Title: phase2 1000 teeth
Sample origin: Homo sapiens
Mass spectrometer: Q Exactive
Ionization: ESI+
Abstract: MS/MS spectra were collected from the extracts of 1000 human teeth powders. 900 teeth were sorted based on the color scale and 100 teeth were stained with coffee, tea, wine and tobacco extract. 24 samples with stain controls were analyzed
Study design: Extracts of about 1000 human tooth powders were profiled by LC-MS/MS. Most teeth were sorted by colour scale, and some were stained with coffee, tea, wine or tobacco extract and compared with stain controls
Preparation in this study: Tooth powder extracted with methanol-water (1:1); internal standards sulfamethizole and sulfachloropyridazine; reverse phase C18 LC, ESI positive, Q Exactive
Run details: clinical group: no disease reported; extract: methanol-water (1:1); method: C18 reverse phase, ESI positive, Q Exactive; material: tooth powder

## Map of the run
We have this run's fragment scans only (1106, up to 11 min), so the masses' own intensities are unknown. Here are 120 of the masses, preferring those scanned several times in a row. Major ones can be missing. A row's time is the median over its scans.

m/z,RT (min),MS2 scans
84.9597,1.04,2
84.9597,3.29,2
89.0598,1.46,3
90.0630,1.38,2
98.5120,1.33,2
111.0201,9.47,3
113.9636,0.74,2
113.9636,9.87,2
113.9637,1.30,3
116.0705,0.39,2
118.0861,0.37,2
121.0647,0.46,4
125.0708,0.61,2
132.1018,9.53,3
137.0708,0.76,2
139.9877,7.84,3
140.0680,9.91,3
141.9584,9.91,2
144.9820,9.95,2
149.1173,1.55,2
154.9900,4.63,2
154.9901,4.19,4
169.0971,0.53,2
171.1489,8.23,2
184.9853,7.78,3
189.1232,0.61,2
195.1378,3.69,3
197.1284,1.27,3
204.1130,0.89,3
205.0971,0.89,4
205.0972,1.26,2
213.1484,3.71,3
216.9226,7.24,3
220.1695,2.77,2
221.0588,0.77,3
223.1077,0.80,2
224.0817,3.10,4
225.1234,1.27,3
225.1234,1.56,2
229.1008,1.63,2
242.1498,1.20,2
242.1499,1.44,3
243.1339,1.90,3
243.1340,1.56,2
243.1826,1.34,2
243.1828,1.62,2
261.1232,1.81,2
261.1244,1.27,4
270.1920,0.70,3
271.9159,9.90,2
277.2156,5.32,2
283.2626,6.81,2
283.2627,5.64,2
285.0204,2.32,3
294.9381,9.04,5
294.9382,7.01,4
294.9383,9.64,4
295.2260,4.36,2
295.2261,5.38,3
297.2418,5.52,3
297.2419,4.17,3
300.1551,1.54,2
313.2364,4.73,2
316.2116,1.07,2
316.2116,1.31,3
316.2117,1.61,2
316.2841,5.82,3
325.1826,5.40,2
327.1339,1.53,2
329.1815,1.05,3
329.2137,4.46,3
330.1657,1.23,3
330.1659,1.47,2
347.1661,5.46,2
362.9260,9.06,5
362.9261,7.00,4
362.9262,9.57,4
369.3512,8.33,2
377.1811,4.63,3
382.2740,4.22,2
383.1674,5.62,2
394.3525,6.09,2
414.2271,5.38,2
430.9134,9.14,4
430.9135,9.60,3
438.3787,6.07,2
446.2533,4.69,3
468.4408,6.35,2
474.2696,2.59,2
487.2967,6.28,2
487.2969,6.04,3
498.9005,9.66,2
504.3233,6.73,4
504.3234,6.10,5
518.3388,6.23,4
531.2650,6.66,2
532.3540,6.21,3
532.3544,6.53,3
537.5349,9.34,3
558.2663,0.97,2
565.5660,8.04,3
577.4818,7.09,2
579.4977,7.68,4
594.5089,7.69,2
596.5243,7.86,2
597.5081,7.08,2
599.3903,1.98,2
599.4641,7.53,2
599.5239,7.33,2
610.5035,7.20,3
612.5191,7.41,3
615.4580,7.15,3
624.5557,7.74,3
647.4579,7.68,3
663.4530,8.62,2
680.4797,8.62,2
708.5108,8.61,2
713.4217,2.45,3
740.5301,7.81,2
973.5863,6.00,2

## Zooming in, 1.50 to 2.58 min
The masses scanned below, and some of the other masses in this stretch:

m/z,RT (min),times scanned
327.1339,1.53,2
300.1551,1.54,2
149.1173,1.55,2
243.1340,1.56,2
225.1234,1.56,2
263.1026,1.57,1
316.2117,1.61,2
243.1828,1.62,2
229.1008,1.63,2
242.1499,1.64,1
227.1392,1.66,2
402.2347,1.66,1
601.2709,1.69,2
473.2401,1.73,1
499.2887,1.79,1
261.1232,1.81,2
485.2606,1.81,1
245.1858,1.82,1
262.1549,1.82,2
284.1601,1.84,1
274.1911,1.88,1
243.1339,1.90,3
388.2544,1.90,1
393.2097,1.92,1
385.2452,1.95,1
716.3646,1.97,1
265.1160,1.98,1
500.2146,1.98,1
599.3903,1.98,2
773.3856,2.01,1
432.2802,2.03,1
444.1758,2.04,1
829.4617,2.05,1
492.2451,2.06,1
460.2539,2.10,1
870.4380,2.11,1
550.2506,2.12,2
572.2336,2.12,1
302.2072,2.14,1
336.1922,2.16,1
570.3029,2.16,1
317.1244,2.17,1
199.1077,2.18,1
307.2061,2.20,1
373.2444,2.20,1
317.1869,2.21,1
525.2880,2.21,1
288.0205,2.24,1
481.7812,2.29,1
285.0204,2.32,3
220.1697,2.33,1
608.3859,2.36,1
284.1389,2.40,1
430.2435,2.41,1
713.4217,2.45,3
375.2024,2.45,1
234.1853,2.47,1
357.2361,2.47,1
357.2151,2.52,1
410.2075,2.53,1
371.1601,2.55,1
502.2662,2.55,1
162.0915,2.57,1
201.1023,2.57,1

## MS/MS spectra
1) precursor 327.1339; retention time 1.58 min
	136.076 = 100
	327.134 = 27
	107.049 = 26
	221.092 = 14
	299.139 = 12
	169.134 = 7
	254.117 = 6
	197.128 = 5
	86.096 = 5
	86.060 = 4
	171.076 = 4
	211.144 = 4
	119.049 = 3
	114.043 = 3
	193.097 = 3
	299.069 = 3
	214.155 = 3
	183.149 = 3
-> Ion formula C18H19N2O4+; adduct and structure open. Class: Carboxylic acids and derivatives.
Fragment ions:
- 86.060: C4H8NO+
- 86.096: C5H12N+
- 107.049: C7H7O+
- 136.076: C8H10NO+
- 221.092: C11H13N2O3+
- 254.117: C16H16NO2+
- 299.139: C17H19N2O3+
- 327.134: C18H19N2O4+ precursor

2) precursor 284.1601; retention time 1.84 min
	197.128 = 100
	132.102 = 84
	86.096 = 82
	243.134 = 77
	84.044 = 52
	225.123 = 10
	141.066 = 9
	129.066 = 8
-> Ion formula probably C13H22N3O4+. Another ion of the same compound would help confirm this.
Fragment ions:
- 84.044: C4H6NO+
- 86.096: C5H12N+
- 129.066: C5H9N2O2+
- 132.102: C6H14NO2+
- 141.066: C6H9N2O2+
- 197.128: C10H17N2O2+
- 225.123: C11H17N2O3+
- 243.134: C11H19N2O4+

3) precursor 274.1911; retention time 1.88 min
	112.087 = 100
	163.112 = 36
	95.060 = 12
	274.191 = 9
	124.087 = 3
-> Likely formula C16H23N3O ([M+H]+, ion C16H24N3O+).
Fragment ions:
- 95.060: C5H7N2+
- 112.087: C5H10N3+
- 163.112: C11H15O+
- 274.191: C16H24N3O+ precursor

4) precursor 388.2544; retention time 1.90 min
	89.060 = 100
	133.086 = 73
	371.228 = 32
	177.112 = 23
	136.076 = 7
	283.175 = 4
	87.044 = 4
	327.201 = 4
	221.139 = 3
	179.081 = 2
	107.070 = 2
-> [M+NH4]+ of C16H34O9: Octaethylene glycol, OCCOCCOCCOCCOCCOCCOCCOCCO. Class: Organooxygen compounds.
Ranked candidates for C16H34O9 [M+NH4]+:
- 0.91 Octaethylene glycol, OCCOCCOCCOCCOCCOCCOCCOCCO
- 0.09 something else
Fragment ions:
- 89.060: C4H9O2+
- 133.086: C6H13O3+
- 177.112: C8H17O4+
- 283.175: C12H27O7+
- 371.228: C16H35O9+

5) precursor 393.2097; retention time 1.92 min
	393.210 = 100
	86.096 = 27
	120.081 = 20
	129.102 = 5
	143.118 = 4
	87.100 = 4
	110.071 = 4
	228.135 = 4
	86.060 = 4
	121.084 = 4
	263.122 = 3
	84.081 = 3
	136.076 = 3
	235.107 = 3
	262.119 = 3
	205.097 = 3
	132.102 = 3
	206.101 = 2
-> Appears at about the same time as scan 4, and the two masses fit one molecule, C16H34O9, as [M+NH4]+ there and [M+Na]+ here. From this scan alone: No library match. Formula: undetermined. Fragments with one fitting formula: 143.118 C7H15N2O+, 136.076 C8H10NO+, 132.102 C6H14NO2+, 129.102 C6H13N2O+, 120.081 C8H10N+, 110.071 C5H8N3+, 86.096 C5H12N+, 86.060 C4H8NO+, 84.081 C5H10N+. Possible markers: 120.081 (phenylalanine immonium), 86.096 (leucine or isoleucine immonium).

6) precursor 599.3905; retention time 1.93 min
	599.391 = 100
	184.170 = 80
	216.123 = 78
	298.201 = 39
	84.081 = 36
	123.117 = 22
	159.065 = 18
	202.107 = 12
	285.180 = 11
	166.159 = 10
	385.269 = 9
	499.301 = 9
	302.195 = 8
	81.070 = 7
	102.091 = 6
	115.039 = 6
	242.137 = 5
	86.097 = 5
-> Ion formula probably C31H55N2O9+.
Fragment ions:
- 81.070: C6H9+
- 84.081: C5H10N+
- 86.097: C5H12N+
- 102.091: C5H12NO+
- 115.039: C5H7O3+
- 123.117: C9H15+
- 159.065: C7H11O4+
- 166.159: C11H20N+
- 184.170: C11H22NO+
- 202.107: C9H16NO4+
- 216.123: C10H18NO4+
- 285.180: C14H25N2O4+
- 298.201: C16H28NO4+
- 302.195: C15H28NO5+
- 385.269: C20H37N2O5+
- 499.301: C25H43N2O8+
- 599.391: C31H55N2O9+ precursor

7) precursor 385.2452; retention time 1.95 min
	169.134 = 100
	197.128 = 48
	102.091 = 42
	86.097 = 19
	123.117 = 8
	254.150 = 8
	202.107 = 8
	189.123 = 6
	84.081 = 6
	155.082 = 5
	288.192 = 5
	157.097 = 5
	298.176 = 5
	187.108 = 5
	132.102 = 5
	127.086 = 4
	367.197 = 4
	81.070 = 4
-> Likely formula C18H32N4O5 ([M+H]+, ion C18H33N4O5+). Class: Polypeptides. A better scan would help confirm this.
Fragment ions:
- 84.081: C5H10N+
- 86.097: C5H12N+
- 102.091: C5H12NO+
- 123.117: C9H15+
- 132.102: C6H14NO2+
- 155.082: C7H11N2O2+
- 157.097: C7H13N2O2+
- 169.134: C9H17N2O+
- 187.108: C8H15N2O3+
- 189.123: C8H17N2O3+
- 197.128: C10H17N2O2+
- 202.107: C9H16NO4+
- 254.150: C12H20N3O3+
- 288.192: C13H26N3O4+
- 298.176: C14H24N3O4+

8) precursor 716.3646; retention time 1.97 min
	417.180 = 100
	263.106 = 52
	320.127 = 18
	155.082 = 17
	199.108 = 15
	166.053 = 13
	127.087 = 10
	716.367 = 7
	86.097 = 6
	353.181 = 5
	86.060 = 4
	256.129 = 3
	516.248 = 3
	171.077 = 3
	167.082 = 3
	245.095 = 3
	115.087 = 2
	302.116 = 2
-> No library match. Formula: undetermined. Fragments with one fitting formula: 155.082 C7H11N2O2+, 127.087 C6H11N2O+, 86.097 C5H12N+.

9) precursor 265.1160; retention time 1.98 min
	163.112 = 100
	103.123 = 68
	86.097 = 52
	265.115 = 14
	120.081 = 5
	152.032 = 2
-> Ion formula probably C11H18N2NaO4+. A better scan would help confirm this.
Fragment ions:
- 86.097: C5H12N+
- 103.123: C5H15N2+
- 120.081: C8H10N+
- 265.115: C11H18N2NaO4+ precursor

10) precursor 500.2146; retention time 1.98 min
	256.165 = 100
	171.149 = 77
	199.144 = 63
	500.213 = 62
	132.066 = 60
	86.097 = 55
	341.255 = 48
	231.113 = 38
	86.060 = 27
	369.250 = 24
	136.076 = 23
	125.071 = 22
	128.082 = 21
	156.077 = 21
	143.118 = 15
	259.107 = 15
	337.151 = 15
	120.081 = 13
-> Ion formula probably C24H30N5O7+.
Ranked candidates for C24H29N5O7 [M+H]+:
- 0.10 NC(N)=NCCCC(=O)C(=O)NC(Cc1ccc(O)cc1)C(=O)NC(Cc1ccc(O)cc1)C(=O)O (in silico)
- 0.90 something else
Fragment ions:
- 86.060: C4H8NO+
- 86.097: C5H12N+
- 120.081: C8H10N+
- 125.071: C6H9N2O+
- 128.082: C5H10N3O+
- 132.066: C5H10NO3+
- 136.076: C8H10NO+
- 143.118: C7H15N2O+
- 156.077: C6H10N3O2+
- 171.149: C9H19N2O+
- 199.144: C10H19N2O2+
- 231.113: C13H15N2O2+
- 256.165: C12H22N3O3+
- 259.107: C14H15N2O3+
- 337.151: C15H21N4O5+
- 500.213: C24H30N5O7+ precursor

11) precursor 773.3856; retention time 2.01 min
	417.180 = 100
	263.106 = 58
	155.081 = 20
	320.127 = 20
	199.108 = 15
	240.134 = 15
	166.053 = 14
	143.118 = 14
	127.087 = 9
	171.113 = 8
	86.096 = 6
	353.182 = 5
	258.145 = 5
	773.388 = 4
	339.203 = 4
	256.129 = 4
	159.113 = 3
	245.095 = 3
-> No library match. Formula: undetermined. Fragments with one fitting formula: 171.113 C8H15N2O2+, 155.081 C7H11N2O2+, 143.118 C7H15N2O+, 127.087 C6H11N2O+, 86.096 C5H12N+.

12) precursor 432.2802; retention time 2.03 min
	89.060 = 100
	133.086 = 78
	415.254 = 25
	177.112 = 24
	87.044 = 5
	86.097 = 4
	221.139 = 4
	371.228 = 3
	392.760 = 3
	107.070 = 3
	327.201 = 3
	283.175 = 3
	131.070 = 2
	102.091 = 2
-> Likely Nonaethylene glycol, OCCOCCOCCOCCOCCOCCOCCOCCOCCO (C18H38O10, [M+NH4]+). Class: Organooxygen compounds.
Ranked candidates for C18H38O10 [M+NH4]+:
- 0.88 Nonaethylene glycol, OCCOCCOCCOCCOCCOCCOCCOCCOCCO
- 0.12 something else
Fragment ions:
- 87.044: C4H7O2+
- 89.060: C4H9O2+
- 133.086: C6H13O3+
- 177.112: C8H17O4+
- 415.254: C18H39O10+

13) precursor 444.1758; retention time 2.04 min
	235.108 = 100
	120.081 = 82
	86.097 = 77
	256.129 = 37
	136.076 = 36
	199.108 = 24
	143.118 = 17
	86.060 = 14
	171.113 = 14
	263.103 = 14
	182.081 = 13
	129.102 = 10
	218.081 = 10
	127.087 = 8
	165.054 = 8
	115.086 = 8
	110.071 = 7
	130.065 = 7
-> [M+H]+ of C22H25N3O7; probably Asp-Phe-Tyr, NC(CC(=O)O)C(=O)NC(Cc1ccccc1)C(=O)NC(Cc1ccc(O)cc1)C(=O)O or a near isomer.
Fragment ions:
- 86.060: C4H8NO+
- 86.097: C5H12N+
- 110.071: C5H8N3+
- 115.086: C5H11N2O+
- 120.081: C8H10N+
- 127.087: C6H11N2O+
- 129.102: C6H13N2O+
- 130.065: C9H8N+
- 136.076: C8H10NO+
- 143.118: C7H15N2O+
- 165.054: C9H9O3+
- 171.113: C8H15N2O2+
- 182.081: C9H12NO3+
- 199.108: C9H15N2O3+
- 218.081: C12H12NO3+
- 235.108: C12H15N2O3+
- 256.129: C11H18N3O4+
- 263.103: C13H15N2O4+

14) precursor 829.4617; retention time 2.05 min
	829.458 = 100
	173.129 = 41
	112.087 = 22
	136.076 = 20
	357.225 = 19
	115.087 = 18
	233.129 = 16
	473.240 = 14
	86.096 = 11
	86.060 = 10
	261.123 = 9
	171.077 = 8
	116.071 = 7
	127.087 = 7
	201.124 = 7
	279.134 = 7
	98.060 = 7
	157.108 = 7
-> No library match. Formula: undetermined. Fragments with one fitting formula: 173.129 C8H17N2O2+, 171.077 C7H11N2O3+, 157.108 C6H13N4O+, 136.076 C8H10NO+, 127.087 C6H11N2O+, 116.071 C5H10NO2+, 115.087 C5H11N2O+, 112.087 C5H10N3+, 98.060 C5H8NO+, 86.096 C5H12N+, 86.060 C4H8NO+. Possible markers: 136.076 (tyrosine immonium), 86.096 (leucine or isoleucine immonium).

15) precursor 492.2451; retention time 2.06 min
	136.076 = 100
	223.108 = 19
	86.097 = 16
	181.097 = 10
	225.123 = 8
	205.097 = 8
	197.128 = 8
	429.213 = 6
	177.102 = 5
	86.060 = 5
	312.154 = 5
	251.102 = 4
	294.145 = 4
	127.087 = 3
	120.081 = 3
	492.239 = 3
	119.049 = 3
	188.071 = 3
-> Likely formula C23H33N5O7 ([M+H]+, ion C23H34N5O7+). Class: Polypeptides.
Ranked candidates for C23H33N5O7 [M+H]+:
- 0.14 CC(C)CC(NC(=O)C1CCC(=O)N1)C(=O)NC(CO)C(=O)NC(Cc1ccc(O)cc1)C(N)=O (in silico)
- 0.86 something else
Fragment ions:
- 86.060: C4H8NO+
- 86.097: C5H12N+
- 136.076: C8H10NO+
- 177.102: C10H13N2O+
- 181.097: C9H13N2O2+
- 197.128: C10H17N2O2+
- 205.097: C11H13N2O2+
- 223.108: C11H15N2O3+
- 225.123: C11H17N2O3+
- 251.102: C12H15N2O4+
- 312.154: C14H22N3O5+
- 429.213: C22H29N4O5+

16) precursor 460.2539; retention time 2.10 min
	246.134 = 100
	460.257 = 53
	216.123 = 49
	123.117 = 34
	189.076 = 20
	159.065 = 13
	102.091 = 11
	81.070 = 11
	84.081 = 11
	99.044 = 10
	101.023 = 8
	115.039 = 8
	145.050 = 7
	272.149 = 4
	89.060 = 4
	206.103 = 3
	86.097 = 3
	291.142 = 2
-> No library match. Tentative formulas, best first: C22H38NO9+ 0.79. Under C22H38NO9+: assigned product ions: 272.149 C13H22NO5+, 246.134 C11H20NO5+, 216.123 C10H18NO4+, 189.076 C8H13O5+, 159.065 C7H11O4+, 145.050 C6H9O4+, 123.117 C9H15+, 115.039 C5H7O3+, 101.023 C4H5O3+, 99.044 C5H7O2+, 89.060 C4H9O2+, 81.070 C6H9+.

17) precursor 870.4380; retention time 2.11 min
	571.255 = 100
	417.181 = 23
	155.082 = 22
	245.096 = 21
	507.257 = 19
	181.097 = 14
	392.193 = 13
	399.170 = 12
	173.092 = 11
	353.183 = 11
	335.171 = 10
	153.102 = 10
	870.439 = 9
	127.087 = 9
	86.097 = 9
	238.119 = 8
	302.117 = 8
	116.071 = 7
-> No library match. Formula: undetermined. Fragments with one fitting formula: 173.092 C7H13N2O3+, 155.082 C7H11N2O2+, 153.102 C8H13N2O+, 127.087 C6H11N2O+, 116.071 C5H10NO2+, 86.097 C5H12N+.

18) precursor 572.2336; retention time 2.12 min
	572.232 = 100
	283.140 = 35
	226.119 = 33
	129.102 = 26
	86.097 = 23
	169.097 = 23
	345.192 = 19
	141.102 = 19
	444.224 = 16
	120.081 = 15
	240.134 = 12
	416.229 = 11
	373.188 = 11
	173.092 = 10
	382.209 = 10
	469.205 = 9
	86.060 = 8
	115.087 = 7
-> Likely formula C25H35N5O9 ([M+Na]+, ion C25H35N5NaO9+).
Fragment ions:
- 86.060: C4H8NO+
- 86.097: C5H12N+
- 115.087: C5H11N2O+
- 120.081: C8H10N+
- 129.102: C6H13N2O+
- 141.102: C7H13N2O+
- 169.097: C8H13N2O2+
- 173.092: C7H13N2O3+
- 226.119: C10H16N3O3+
- 240.134: C11H18N3O3+
- 469.205: C22H30N4NaO6+
- 572.232: C25H35N5NaO9+ precursor

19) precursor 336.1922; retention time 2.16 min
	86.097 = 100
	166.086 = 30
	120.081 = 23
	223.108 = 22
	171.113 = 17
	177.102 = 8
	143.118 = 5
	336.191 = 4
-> [M+H]+ of C17H25N3O4; a weak lead is Ile-Gly-Phe, CCC(C)C(N)C(=O)NCC(=O)NC(Cc1ccccc1)C(=O)O or something close to it. Class: Polypeptides.
Fragment ions:
- 86.097: C5H12N+
- 120.081: C8H10N+
- 143.118: C7H15N2O+
- 166.086: C9H12NO2+
- 171.113: C8H15N2O2+
- 177.102: C10H13N2O+
- 223.108: C11H15N2O3+
- 336.191: C17H26N3O4+ precursor

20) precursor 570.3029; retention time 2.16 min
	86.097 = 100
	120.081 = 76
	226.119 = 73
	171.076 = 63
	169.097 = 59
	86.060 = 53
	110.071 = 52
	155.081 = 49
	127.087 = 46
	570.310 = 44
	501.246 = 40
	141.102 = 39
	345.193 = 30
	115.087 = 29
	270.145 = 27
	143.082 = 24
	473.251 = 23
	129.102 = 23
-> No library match. Formula: undetermined. Fragments with one fitting formula: 171.076 C7H11N2O3+, 169.097 C8H13N2O2+, 155.081 C7H11N2O2+, 143.082 C6H11N2O2+, 141.102 C7H13N2O+, 129.102 C6H13N2O+, 127.087 C6H11N2O+, 120.081 C8H10N+, 115.087 C5H11N2O+, 110.071 C5H8N3+, 86.097 C5H12N+, 86.060 C4H8NO+. Possible markers: 120.081 (phenylalanine immonium), 110.071 (histidine immonium), 86.097 (leucine or isoleucine immonium).

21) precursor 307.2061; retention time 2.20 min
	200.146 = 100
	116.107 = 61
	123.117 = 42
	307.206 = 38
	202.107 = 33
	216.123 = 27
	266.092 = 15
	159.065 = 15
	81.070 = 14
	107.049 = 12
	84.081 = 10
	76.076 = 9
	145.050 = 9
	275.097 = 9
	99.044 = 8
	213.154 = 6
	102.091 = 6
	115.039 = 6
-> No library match. Formula: undetermined. Fragments with one fitting formula: 123.117 C9H15+, 116.107 C6H14NO+, 107.049 C7H7O+, 102.091 C5H12NO+, 99.044 C5H7O2+, 84.081 C5H10N+, 81.070 C6H9+, 76.076 C3H10NO+.

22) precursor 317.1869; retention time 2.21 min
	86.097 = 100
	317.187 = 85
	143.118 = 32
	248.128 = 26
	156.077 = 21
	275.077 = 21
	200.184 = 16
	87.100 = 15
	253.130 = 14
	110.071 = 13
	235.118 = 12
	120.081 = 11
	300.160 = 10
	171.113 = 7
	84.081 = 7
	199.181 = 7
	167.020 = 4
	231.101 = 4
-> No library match. Tentative formulas, best first: C18H25N2O3+ 0.24. Fragments with one fitting formula: 143.118 C7H15N2O+, 120.081 C8H10N+, 110.071 C5H8N3+, 86.097 C5H12N+, 84.081 C5H10N+. Possible markers: 86.097 (leucine or isoleucine immonium).

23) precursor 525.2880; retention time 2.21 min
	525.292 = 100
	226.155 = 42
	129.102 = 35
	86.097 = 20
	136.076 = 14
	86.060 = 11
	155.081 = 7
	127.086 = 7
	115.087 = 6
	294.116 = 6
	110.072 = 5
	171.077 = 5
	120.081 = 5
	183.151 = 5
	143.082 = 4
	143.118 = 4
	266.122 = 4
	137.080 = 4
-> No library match. Formula: undetermined. Fragments with one fitting formula: 155.081 C7H11N2O2+, 143.118 C7H15N2O+, 143.082 C6H11N2O2+, 136.076 C8H10NO+, 129.102 C6H13N2O+, 127.086 C6H11N2O+, 120.081 C8H10N+, 115.087 C5H11N2O+, 86.097 C5H12N+, 86.060 C4H8NO+. Possible markers: 136.076 (tyrosine immonium), 86.097 (leucine or isoleucine immonium).

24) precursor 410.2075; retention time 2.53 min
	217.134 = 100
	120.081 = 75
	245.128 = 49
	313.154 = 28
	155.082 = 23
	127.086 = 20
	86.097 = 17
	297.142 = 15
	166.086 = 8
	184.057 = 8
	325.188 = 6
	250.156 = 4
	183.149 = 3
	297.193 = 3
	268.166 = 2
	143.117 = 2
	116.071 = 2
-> [M+H]+ of C23H27N3O4; probably Pro-Phe-Phe, O=C(O)C(Cc1ccccc1)NC(=O)C(Cc1ccccc1)NC(=O)C1CCCN1 or a near isomer. Class: Carboxylic acids and derivatives.
Fragment ions:
- 86.097: C5H12N+
- 120.081: C8H10N+
- 127.086: C6H11N2O+
- 155.082: C7H11N2O2+
- 166.086: C9H12NO2+
- 217.134: C13H17N2O+
- 245.128: C14H17N2O2+
- 313.154: C18H21N2O3+

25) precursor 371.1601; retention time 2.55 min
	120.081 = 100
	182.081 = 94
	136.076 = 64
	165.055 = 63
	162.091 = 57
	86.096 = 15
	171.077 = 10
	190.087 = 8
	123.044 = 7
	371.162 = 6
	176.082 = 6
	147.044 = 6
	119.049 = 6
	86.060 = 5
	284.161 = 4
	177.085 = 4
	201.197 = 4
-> [M+H]+ of C20H22N2O5; a weak lead is CC(=O)NC(Cc1ccccc1)C(=O)NC(Cc1ccc(O)cc1)C(=O)O or something close to it. Class: Carboxylic acids and derivatives.
Fragment ions:
- 86.060: C4H8NO+
- 86.096: C5H12N+
- 119.049: C8H7O+
- 120.081: C8H10N+
- 123.044: C7H7O2+
- 136.076: C8H10NO+
- 147.044: C9H7O2+
- 162.091: C10H12NO+
- 165.055: C9H9O3+
- 171.077: C7H11N2O3+
- 182.081: C9H12NO3+
- 190.087: C11H12NO2+
- 371.162: C20H23N2O5+ precursor

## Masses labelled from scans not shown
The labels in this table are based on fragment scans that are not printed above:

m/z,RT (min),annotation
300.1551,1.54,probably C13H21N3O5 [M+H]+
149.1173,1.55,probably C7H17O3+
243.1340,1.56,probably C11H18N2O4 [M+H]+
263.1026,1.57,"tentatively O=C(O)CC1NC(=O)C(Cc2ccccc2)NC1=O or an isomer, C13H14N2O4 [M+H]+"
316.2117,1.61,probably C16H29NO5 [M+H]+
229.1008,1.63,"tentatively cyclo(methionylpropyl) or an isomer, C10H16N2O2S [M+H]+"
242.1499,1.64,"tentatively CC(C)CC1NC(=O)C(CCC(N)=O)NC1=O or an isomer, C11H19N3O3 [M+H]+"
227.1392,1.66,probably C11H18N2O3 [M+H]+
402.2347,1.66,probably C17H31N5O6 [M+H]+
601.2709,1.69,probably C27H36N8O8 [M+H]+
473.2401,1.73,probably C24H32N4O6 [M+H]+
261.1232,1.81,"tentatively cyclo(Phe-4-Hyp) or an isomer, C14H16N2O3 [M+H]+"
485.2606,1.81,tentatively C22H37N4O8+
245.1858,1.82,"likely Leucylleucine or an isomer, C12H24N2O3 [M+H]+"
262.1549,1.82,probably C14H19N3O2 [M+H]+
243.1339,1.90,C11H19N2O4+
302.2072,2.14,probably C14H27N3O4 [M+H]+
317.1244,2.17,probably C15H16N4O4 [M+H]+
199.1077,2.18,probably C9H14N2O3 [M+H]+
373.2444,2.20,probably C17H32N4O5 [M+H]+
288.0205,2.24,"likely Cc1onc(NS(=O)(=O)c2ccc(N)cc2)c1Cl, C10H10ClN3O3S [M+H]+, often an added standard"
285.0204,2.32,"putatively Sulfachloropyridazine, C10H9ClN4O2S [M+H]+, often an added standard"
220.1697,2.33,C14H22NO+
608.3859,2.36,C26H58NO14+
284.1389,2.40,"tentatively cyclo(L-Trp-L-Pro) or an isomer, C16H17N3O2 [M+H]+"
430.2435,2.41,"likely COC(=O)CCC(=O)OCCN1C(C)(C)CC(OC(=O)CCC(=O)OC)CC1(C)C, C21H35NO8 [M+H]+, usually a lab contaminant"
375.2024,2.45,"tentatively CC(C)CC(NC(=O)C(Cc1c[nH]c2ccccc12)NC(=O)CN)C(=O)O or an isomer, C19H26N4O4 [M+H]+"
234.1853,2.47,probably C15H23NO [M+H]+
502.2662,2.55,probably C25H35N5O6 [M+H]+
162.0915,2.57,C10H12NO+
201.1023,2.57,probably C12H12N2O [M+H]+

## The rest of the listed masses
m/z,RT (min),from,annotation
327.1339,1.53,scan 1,C18H19N2O4+
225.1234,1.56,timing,probably [M+H-NH3]+ of the molecule that gives 242.1499 (tentatively CC(C)CC1NC(=O)C(CCC(N)=O)NC1=O or an isomer)
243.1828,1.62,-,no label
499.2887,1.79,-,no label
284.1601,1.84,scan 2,tentatively C13H22N3O4+
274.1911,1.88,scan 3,probably C16H23N3O [M+H]+
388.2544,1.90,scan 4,"Octaethylene glycol, C16H34O9 [M+NH4]+, usually a lab contaminant"
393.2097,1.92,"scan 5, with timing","probably [M+Na]+ of the molecule that gives 388.2544 (Octaethylene glycol), usually a lab contaminant"
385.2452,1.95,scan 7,probably C18H32N4O5 [M+H]+
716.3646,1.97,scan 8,no label
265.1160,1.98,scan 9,tentatively C11H18N2NaO4+
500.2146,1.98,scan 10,tentatively C24H30N5O7+
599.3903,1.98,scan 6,tentatively C31H55N2O9+
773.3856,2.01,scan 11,no label
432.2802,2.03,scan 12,"likely Nonaethylene glycol, C18H38O10 [M+NH4]+, usually a lab contaminant"
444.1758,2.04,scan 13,"likely Asp-Phe-Tyr or an isomer, C22H25N3O7 [M+H]+"
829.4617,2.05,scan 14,no label
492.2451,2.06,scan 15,probably C23H33N5O7 [M+H]+
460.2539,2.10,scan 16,no label
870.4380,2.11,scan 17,no label
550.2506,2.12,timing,probably [M+H]+ of the molecule that gives 572.2336 (C25H35N5O9)
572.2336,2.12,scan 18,probably C25H35N5O9 [M+Na]+
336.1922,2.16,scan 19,"tentatively Ile-Gly-Phe or an isomer, C17H25N3O4 [M+H]+"
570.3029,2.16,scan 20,no label
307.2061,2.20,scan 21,no label
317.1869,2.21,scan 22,no label
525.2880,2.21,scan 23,no label
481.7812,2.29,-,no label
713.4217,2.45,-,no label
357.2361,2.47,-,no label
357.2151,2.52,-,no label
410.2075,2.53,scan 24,"likely Pro-Phe-Phe or an isomer, C23H27N3O4 [M+H]+"
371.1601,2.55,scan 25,"tentatively CC(=O)NC(Cc1ccccc1)C(=O)NC(Cc1ccc(O)cc1)C(=O)O or an isomer, C20H22N2O5 [M+H]+"

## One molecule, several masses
- At 1.64 min, 2 masses probably come from one molecule, tentatively CC(C)CC1NC(=O)C(CCC(N)=O)NC1=O or an isomer (C11H19N3O3): 242.1499 [M+H]+ and 225.1234 [M+H-NH3]+.
- At 1.90 min, 2 masses probably come from one molecule, Octaethylene glycol (C16H34O9), usually a lab contaminant: 388.2544 [M+NH4]+ and 393.2097 [M+Na]+.
- At 2.12 min, 2 masses probably come from one molecule, C25H35N5O9: 572.2336 [M+Na]+ and 550.2506 [M+H]+.